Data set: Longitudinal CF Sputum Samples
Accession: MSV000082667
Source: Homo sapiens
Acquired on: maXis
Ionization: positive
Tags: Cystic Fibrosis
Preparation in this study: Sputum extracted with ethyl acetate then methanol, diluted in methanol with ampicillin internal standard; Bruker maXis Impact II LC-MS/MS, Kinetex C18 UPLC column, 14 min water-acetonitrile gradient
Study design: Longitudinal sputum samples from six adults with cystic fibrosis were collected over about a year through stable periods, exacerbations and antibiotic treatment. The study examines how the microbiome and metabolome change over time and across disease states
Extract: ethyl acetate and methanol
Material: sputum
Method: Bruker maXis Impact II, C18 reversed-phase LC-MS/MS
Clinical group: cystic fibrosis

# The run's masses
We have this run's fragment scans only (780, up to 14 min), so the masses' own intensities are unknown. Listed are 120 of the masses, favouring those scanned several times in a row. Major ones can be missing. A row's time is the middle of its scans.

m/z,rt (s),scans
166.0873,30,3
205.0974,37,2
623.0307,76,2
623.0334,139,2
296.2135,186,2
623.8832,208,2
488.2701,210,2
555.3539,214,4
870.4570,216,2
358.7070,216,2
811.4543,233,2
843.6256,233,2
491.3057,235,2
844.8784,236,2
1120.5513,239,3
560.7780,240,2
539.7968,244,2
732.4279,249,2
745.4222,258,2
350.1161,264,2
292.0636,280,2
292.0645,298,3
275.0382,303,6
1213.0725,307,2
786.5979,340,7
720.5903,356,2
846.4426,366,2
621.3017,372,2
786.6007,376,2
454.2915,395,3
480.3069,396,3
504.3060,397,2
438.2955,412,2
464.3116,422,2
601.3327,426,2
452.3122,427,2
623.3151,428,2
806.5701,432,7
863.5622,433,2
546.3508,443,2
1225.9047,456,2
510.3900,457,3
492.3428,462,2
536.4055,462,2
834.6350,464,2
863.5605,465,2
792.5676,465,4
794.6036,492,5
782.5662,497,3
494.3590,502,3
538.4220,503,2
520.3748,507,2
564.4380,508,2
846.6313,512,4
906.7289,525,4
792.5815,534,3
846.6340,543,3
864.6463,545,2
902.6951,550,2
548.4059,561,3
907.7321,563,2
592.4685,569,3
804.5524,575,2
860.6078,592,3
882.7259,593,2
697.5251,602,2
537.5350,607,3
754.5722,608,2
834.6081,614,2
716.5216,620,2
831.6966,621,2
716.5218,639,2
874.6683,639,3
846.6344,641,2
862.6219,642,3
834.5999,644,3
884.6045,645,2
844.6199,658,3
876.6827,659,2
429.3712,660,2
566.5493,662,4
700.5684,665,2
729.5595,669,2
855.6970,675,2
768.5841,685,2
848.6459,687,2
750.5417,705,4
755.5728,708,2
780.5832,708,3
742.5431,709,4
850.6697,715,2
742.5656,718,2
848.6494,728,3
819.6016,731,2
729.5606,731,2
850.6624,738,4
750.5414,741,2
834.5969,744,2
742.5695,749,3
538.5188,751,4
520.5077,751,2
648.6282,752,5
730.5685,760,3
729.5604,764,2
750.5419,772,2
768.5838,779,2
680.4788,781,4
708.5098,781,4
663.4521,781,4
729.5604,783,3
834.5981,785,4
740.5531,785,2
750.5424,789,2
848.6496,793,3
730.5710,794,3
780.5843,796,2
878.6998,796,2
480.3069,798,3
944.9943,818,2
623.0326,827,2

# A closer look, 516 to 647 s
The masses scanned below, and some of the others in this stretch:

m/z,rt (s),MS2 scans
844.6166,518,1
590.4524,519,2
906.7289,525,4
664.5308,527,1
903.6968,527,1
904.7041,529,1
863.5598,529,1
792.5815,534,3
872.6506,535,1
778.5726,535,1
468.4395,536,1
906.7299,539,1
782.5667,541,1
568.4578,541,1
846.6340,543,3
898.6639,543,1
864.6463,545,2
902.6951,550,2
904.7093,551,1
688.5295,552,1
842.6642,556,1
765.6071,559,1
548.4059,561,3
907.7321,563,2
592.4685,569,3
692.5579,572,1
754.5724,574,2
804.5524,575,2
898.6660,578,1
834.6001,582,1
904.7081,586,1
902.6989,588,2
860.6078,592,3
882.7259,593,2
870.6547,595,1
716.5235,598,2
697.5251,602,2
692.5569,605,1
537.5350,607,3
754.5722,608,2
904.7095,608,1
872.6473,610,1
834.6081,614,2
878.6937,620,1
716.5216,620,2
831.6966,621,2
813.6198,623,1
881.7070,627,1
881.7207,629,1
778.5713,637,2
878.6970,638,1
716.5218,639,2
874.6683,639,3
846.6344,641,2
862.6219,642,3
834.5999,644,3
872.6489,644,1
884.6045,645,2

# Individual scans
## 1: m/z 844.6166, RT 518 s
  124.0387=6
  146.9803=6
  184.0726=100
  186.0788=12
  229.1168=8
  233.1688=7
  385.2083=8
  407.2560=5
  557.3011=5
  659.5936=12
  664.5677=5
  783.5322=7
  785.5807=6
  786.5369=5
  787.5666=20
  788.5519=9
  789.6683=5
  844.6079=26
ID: The ion is C48H88NNaO7P+. Class: Glycerophospholipids. This ion alone may not settle the call.
Assigned peaks: 124.0387 C6H6NO2+ | 146.9803 C2H5NaO4P+ | 664.5677 C44H74NO3+ | 786.5369 C44H78NNaO7P+ (C4H10 lost) | 788.5519 C44H80NNaO7P+ (C4H8 lost) | 844.6079 C48H88NNaO7P+ precursor

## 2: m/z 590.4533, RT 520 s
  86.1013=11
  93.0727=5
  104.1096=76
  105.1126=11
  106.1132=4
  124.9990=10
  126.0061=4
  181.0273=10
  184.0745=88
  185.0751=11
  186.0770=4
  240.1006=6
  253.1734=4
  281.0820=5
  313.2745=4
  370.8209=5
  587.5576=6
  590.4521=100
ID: Best ion formula, uncertain: C32H65NO6P+. This scan alone may not settle the call.

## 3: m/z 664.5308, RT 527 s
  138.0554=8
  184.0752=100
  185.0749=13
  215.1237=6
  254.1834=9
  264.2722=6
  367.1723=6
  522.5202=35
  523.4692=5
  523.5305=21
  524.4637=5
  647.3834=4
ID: A weak lead: LPC 28:0, C36H74NO7P, [M+H]+. This scan alone may not settle the call.
Assigned peaks: 138.0554 C7H8NO2+ | 522.5202 C34H68NO2+ (C2H7O5P lost) | 523.4692 C33H63O4+ | 524.4637 C32H62NO4+

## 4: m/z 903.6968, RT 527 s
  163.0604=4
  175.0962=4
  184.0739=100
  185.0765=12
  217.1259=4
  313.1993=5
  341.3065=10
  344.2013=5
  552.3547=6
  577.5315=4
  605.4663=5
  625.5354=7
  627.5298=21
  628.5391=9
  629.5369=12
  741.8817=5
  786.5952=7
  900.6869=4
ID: A weak lead: PC O-46:7, C54H96NO7P, [M+H]+. The selected precursor is its M+1 isotope peak.

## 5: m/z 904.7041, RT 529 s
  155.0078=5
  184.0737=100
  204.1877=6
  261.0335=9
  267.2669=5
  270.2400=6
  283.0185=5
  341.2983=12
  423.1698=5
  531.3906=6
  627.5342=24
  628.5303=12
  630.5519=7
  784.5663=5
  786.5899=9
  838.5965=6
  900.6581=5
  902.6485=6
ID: A weak lead: PC O-46:7, C54H96NO7P, [M+H]+. The selected precursor is its M+2 isotope peak.

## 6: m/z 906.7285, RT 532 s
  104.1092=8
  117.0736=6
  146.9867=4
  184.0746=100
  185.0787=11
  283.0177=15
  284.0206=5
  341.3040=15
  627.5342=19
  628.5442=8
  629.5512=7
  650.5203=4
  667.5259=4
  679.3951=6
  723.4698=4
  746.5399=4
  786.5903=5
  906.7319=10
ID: A weak lead: PC O-46:5, C54H100NO7P, [M+H]+.
Assigned peaks: 341.3040 C21H41O3+ | 627.5342 C41H71O4+ | 628.5442 C37H75NO4P+ | 629.5512 C41H73O4+ | 906.7319 C54H101NO7P+ precursor

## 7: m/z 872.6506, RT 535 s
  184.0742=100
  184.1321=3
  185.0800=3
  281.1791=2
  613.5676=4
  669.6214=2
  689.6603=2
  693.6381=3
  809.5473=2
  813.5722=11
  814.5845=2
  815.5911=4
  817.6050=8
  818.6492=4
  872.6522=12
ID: Best ion formula, uncertain: C52H91NO7P+. This scan alone may not settle the call.
Assigned peaks: 813.5722 C49H82O7P+ (C3H9N lost) | 815.5911 C49H84O7P+ (C3H7N lost) | 817.6050 C49H86O7P+ (C3H5N lost) | 872.6522 C52H91NO7P+ precursor

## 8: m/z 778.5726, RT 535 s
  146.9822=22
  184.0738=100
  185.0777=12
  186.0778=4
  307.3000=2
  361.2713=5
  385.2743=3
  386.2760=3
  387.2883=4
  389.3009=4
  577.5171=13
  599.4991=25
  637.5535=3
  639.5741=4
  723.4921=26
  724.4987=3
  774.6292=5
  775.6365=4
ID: C45H81NO7P+; most likely C45H80NO7P as [M+H]+. No structure assigned.
Assigned peaks: 361.2713 C23H37O3+ | 387.2883 C25H39O3+ | 577.5171 C37H69O4+ | 599.4991 C39H67O4+ (C6H14NO3P lost)

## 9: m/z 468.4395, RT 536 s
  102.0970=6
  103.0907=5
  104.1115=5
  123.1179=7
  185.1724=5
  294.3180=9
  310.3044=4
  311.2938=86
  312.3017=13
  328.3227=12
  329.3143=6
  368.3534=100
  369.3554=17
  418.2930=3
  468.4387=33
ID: Tentatively CCCCCCCCCCCCCCCCCC(=O)OCCN1C(C)(C)CC(O)CC1(C)C or a related isomer (C29H57NO3, [M+H]+). Class: Fatty Acyls. This scan alone may not settle the call.
Assigned peaks: 311.2938 C20H39O2+ (C9H19NO lost) | 368.3534 C23H46NO2+ (C6H12O lost) | 468.4387 C29H58NO3+ precursor

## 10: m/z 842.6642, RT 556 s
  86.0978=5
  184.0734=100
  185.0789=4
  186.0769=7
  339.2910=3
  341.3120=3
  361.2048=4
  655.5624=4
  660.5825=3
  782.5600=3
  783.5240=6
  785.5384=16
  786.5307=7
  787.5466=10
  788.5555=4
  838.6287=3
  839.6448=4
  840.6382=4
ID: Fragments are those of a phosphatidylcholine. Mass fits PC 40:2, C48H92NO8P, as [M+H]+.

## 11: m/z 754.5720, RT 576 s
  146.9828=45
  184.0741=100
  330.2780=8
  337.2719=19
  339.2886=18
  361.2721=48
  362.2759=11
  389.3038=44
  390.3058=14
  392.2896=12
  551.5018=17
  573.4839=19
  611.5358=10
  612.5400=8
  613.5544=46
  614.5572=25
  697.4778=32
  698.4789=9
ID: The ion is C43H81NO7P+. Class: Glycerophospholipids.
Assigned peaks: 146.9828 C4H4O4P+ | 330.2780 C22H36NO+ | 337.2719 C21H37O3+ | 339.2886 C21H39O3+ | 361.2721 C23H37O3+ | 389.3038 C25H41O3+ | 392.2896 C20H43NO4P+ | 551.5018 C35H67O4+ | 573.4839 C37H65O4+ (C6H16NO3P lost) | 611.5358 C41H71O3+ | 613.5544 C41H73O3+ (C2H8NO4P lost)

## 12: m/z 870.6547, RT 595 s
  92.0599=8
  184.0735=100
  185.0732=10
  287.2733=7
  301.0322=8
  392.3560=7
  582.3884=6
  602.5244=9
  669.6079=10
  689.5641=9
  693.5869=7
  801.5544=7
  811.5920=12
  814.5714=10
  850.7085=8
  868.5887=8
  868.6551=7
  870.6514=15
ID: A weak lead: PS 43:1, C49H94NO10P, [M+H-H2O]+.
Assigned peaks: 287.2733 C21H35+ | 582.3884 C32H57NO6P+ | 602.5244 C35H73NO4P+ | 870.6514 C49H93NO9P+ precursor

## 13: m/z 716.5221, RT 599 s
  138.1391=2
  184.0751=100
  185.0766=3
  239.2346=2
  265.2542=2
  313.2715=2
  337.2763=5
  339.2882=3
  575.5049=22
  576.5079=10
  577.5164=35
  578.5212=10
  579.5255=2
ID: The ion is C39H75NO8P+. Class: Glycerophospholipids.
Assigned peaks: 575.5049 C37H67O4+ (C2H8NO4P lost) | 577.5164 C37H69O4+ (C2H6NO4P lost)

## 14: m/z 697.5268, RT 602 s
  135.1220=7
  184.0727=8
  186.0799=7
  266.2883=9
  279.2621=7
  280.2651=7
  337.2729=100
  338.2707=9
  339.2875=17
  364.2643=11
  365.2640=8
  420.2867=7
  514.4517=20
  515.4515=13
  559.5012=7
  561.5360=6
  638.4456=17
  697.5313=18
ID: A weak lead: SM 32:1;O2, C37H75N2O6P, [M+Na]+. This scan alone may not settle the call.
Assigned peaks: 364.2643 C25H34NO+ | 515.4515 C31H60N2NaO2+ (C6H15O4P lost) | 638.4456 C34H66NNaO6P+ (C3H9N lost) | 697.5313 C37H75N2NaO6P+ precursor

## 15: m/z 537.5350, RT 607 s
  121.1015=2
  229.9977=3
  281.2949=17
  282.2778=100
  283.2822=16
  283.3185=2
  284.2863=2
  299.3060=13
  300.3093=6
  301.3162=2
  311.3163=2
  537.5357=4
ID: Tentatively N-[2-(hexadecanoylamino)ethyl]hexadecanamide, CCCCCCCCCCCCCCCC(=O)NCCNC(=O)CCCCCCCCCCCCCCC or a related isomer (C34H68N2O2, [M+H]+). Class: Fatty Acyls.
Assigned peaks: 281.2949 C18H37N2+ | 282.2778 C18H36NO+ | 299.3060 C18H39N2O+ | 537.5357 C34H69N2O2+ precursor

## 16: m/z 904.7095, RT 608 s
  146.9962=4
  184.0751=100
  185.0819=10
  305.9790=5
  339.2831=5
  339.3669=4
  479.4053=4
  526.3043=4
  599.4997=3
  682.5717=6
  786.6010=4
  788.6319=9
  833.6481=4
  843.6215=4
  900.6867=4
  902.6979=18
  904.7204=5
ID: C54H99NO7P+; most likely C54H98NO7P as [M+H]+. No structure assigned. Class: Glycerophospholipids.
Assigned peaks: 479.4053 C30H55O4+ | 904.7204 C54H99NO7P+ precursor

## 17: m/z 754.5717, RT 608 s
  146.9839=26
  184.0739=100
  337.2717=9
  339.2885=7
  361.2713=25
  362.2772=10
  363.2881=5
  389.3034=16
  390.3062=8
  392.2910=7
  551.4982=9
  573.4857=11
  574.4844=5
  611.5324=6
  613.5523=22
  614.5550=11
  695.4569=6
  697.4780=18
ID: The ion is C43H81NO7P+. Class: Glycerophospholipids.
Assigned peaks: 146.9839 C4H4O4P+ | 337.2717 C21H37O3+ | 339.2885 C21H39O3+ | 361.2713 C23H37O3+ | 363.2881 C23H39O3+ | 389.3034 C25H41O3+ | 551.4982 C35H67O4+ | 573.4857 C37H65O4+ (C6H16NO3P lost) | 574.4844 C36H64NO4+ (C7H17O3P lost) | 613.5523 C41H73O3+ (C2H8NO4P lost)

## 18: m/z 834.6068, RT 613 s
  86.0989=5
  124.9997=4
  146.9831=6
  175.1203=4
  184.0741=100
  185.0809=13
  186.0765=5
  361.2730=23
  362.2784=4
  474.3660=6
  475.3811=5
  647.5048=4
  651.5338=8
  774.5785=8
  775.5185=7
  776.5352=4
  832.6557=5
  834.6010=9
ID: Best ion formula, uncertain: C47H90KNO6P+. This ion alone may not settle the call.
Assigned peaks: 361.2730 C23H37O3+ | 776.5352 C43H80KNO6P+ (C4H10 lost)

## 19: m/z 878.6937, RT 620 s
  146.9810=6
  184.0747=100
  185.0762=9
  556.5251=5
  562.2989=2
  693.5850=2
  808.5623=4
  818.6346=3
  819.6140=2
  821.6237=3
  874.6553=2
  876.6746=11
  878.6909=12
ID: C52H97NO7P+; most likely C52H96NO7P as [M+H]+. No structure assigned.
Assigned peaks: 556.5251 C34H70NO4+ | 878.6909 C52H97NO7P+ precursor

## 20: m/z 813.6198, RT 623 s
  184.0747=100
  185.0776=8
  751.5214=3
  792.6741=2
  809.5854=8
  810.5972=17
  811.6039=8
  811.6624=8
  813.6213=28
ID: Probably PC 38:3, C46H86NO8P, as [M+H]+. The selected precursor is its M+1 isotope peak.

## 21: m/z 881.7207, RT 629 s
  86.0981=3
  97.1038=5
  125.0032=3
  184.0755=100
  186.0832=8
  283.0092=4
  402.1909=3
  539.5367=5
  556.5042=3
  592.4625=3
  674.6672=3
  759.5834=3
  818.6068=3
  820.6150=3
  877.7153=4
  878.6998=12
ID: A weak lead: PC O-44:4, C52H98NO7P, [M+H]+. The selected precursor is its M+1 isotope peak.

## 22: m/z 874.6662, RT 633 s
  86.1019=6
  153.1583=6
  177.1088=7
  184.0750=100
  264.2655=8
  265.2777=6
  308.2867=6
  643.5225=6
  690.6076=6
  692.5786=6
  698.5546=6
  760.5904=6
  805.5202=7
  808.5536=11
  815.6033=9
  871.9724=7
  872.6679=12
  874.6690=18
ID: C52H93NO7P+; most likely C52H92NO7P as [M+H]+. No structure assigned. Class: Glycerophospholipids.
Assigned peaks: 643.5225 C41H72O3P+ | 874.6690 C52H93NO7P+ precursor

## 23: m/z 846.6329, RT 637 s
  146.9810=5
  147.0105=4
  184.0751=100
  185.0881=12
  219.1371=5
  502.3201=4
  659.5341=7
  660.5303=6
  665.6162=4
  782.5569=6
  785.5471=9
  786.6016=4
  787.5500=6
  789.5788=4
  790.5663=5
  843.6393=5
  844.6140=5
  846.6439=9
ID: A weak lead: PC O-42:7, C50H88NO7P, [M+H]+. This scan alone may not settle the call.
Assigned peaks: 219.1371 C14H19O2+ | 659.5341 C38H76O6P+ (C12H13NO lost) | 660.5303 C37H75NO6P+ (C13H14O lost) | 846.6439 C50H89NO7P+ precursor

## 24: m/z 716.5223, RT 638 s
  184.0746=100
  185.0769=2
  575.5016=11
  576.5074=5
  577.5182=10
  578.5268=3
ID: The ion is C39H75NO8P+. Class: Glycerophospholipids.
Assigned peaks: 575.5016 C37H67O4+ (C2H8NO4P lost) | 577.5182 C37H69O4+ (C2H6NO4P lost)

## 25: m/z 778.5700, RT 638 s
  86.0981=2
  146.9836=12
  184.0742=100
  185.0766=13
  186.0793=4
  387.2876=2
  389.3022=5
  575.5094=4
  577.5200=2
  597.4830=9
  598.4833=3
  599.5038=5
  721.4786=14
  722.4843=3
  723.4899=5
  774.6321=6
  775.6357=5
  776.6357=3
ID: C45H81NO7P+; most likely C45H80NO7P as [M+H]+. No structure assigned.
Assigned peaks: 146.9836 C4H4O4P+ | 389.3022 C25H41O3+ | 599.5038 C39H67O4+ (C6H14NO3P lost)

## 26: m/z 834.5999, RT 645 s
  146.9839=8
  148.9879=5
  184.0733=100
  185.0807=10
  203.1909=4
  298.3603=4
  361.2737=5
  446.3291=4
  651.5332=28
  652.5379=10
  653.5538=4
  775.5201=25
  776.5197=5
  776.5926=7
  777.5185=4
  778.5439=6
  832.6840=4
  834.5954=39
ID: C48H85NO8P+; most likely C48H84NO8P as [M+H]+. No structure assigned. Class: Glycerophospholipids.
Assigned peaks: 146.9839 C4H4O4P+ | 185.0807 C9H13O4+ | 361.2737 C23H37O3+ | 775.5201 C45H76O8P+ (C3H9N lost) | 776.5197 C44H75NO8P+ (C4H10 lost) | 776.5926 C46H83NO6P+ (C2H2O2 lost) | 834.5954 C48H85NO8P+ precursor

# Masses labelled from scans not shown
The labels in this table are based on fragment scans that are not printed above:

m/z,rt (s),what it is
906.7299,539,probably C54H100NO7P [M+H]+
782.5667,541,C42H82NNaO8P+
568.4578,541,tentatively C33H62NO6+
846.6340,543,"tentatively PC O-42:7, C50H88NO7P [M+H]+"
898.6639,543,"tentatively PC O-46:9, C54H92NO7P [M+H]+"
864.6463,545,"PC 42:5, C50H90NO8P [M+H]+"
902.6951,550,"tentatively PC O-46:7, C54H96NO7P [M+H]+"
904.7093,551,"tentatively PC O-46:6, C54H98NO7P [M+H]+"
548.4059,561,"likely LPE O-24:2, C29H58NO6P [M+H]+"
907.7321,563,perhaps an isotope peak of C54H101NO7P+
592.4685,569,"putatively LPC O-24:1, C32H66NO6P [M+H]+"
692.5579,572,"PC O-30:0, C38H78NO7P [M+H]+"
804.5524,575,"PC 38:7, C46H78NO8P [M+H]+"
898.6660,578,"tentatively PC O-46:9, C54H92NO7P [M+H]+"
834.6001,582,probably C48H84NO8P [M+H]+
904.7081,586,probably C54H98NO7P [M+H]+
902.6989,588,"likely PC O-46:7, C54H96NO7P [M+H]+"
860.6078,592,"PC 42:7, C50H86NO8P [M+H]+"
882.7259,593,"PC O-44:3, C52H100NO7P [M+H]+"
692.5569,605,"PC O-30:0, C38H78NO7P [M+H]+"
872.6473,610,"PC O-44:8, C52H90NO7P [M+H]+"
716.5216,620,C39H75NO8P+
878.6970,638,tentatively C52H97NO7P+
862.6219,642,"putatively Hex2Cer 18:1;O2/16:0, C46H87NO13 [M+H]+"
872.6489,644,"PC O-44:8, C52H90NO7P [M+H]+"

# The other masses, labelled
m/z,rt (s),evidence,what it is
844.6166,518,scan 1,probably C48H88NNaO7P+
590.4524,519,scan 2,tentatively C32H65NO6P+
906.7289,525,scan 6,"tentatively PC O-46:5, C54H100NO7P [M+H]+"
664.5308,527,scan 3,"tentatively LPC 28:0, C36H74NO7P [M+H]+"
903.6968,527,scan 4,perhaps an isotope peak of C54H97NO7P+
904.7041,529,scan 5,perhaps an isotope peak of C54H97NO7P+
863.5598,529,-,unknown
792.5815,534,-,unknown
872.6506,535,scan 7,tentatively C52H91NO7P+
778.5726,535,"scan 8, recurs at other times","probably C45H80NO7P [M+H]+ (perhaps background, or a peak's tail)"
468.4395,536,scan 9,"tentatively CCCCCCCCCCCCCCCCCC(=O)OCCN1C(C)(C)CC(O)CC1(C)C or an isomer, C29H57NO3 [M+H]+, usually a lab contaminant"
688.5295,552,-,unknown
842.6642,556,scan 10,"PC 40:2, C48H92NO8P [M+H]+"
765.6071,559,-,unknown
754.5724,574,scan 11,C43H81NO7P+
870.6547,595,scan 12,"tentatively PS 43:1, C49H94NO10P [M+H-H2O]+"
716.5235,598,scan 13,C39H75NO8P+
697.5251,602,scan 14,"tentatively SM 32:1;O2, C37H75N2O6P [M+Na]+"
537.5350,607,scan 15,"tentatively N-[2-(hexadecanoylamino)ethyl]hexadecanamide or an isomer, C34H68N2O2 [M+H]+, usually a lab contaminant"
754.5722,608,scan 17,C43H81NO7P+
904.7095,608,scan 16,probably C54H98NO7P [M+H]+
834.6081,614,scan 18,tentatively C47H90KNO6P+
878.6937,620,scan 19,probably C52H96NO7P [M+H]+
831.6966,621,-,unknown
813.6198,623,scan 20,perhaps an isotope peak of C46H87NO8P+
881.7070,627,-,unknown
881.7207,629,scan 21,perhaps an isotope peak of C52H99NO7P+
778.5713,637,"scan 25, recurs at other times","probably C45H80NO7P [M+H]+ (perhaps background, or a peak's tail)"
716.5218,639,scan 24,C39H75NO8P+
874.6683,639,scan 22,probably C52H92NO7P [M+H]+
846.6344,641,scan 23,"tentatively PC O-42:7, C50H88NO7P [M+H]+"
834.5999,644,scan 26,probably C48H84NO8P [M+H]+
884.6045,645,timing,probably [M+Na]+ of the molecule that gives 862.6219 (putatively Hex2Cer 18:1;O2/16:0)

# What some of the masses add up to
- At 642 s, 2 masses probably come from one molecule, putatively Hex2Cer 18:1;O2/16:0 (C46H87NO13): 862.6219 [M+H]+ and 884.6045 [M+Na]+.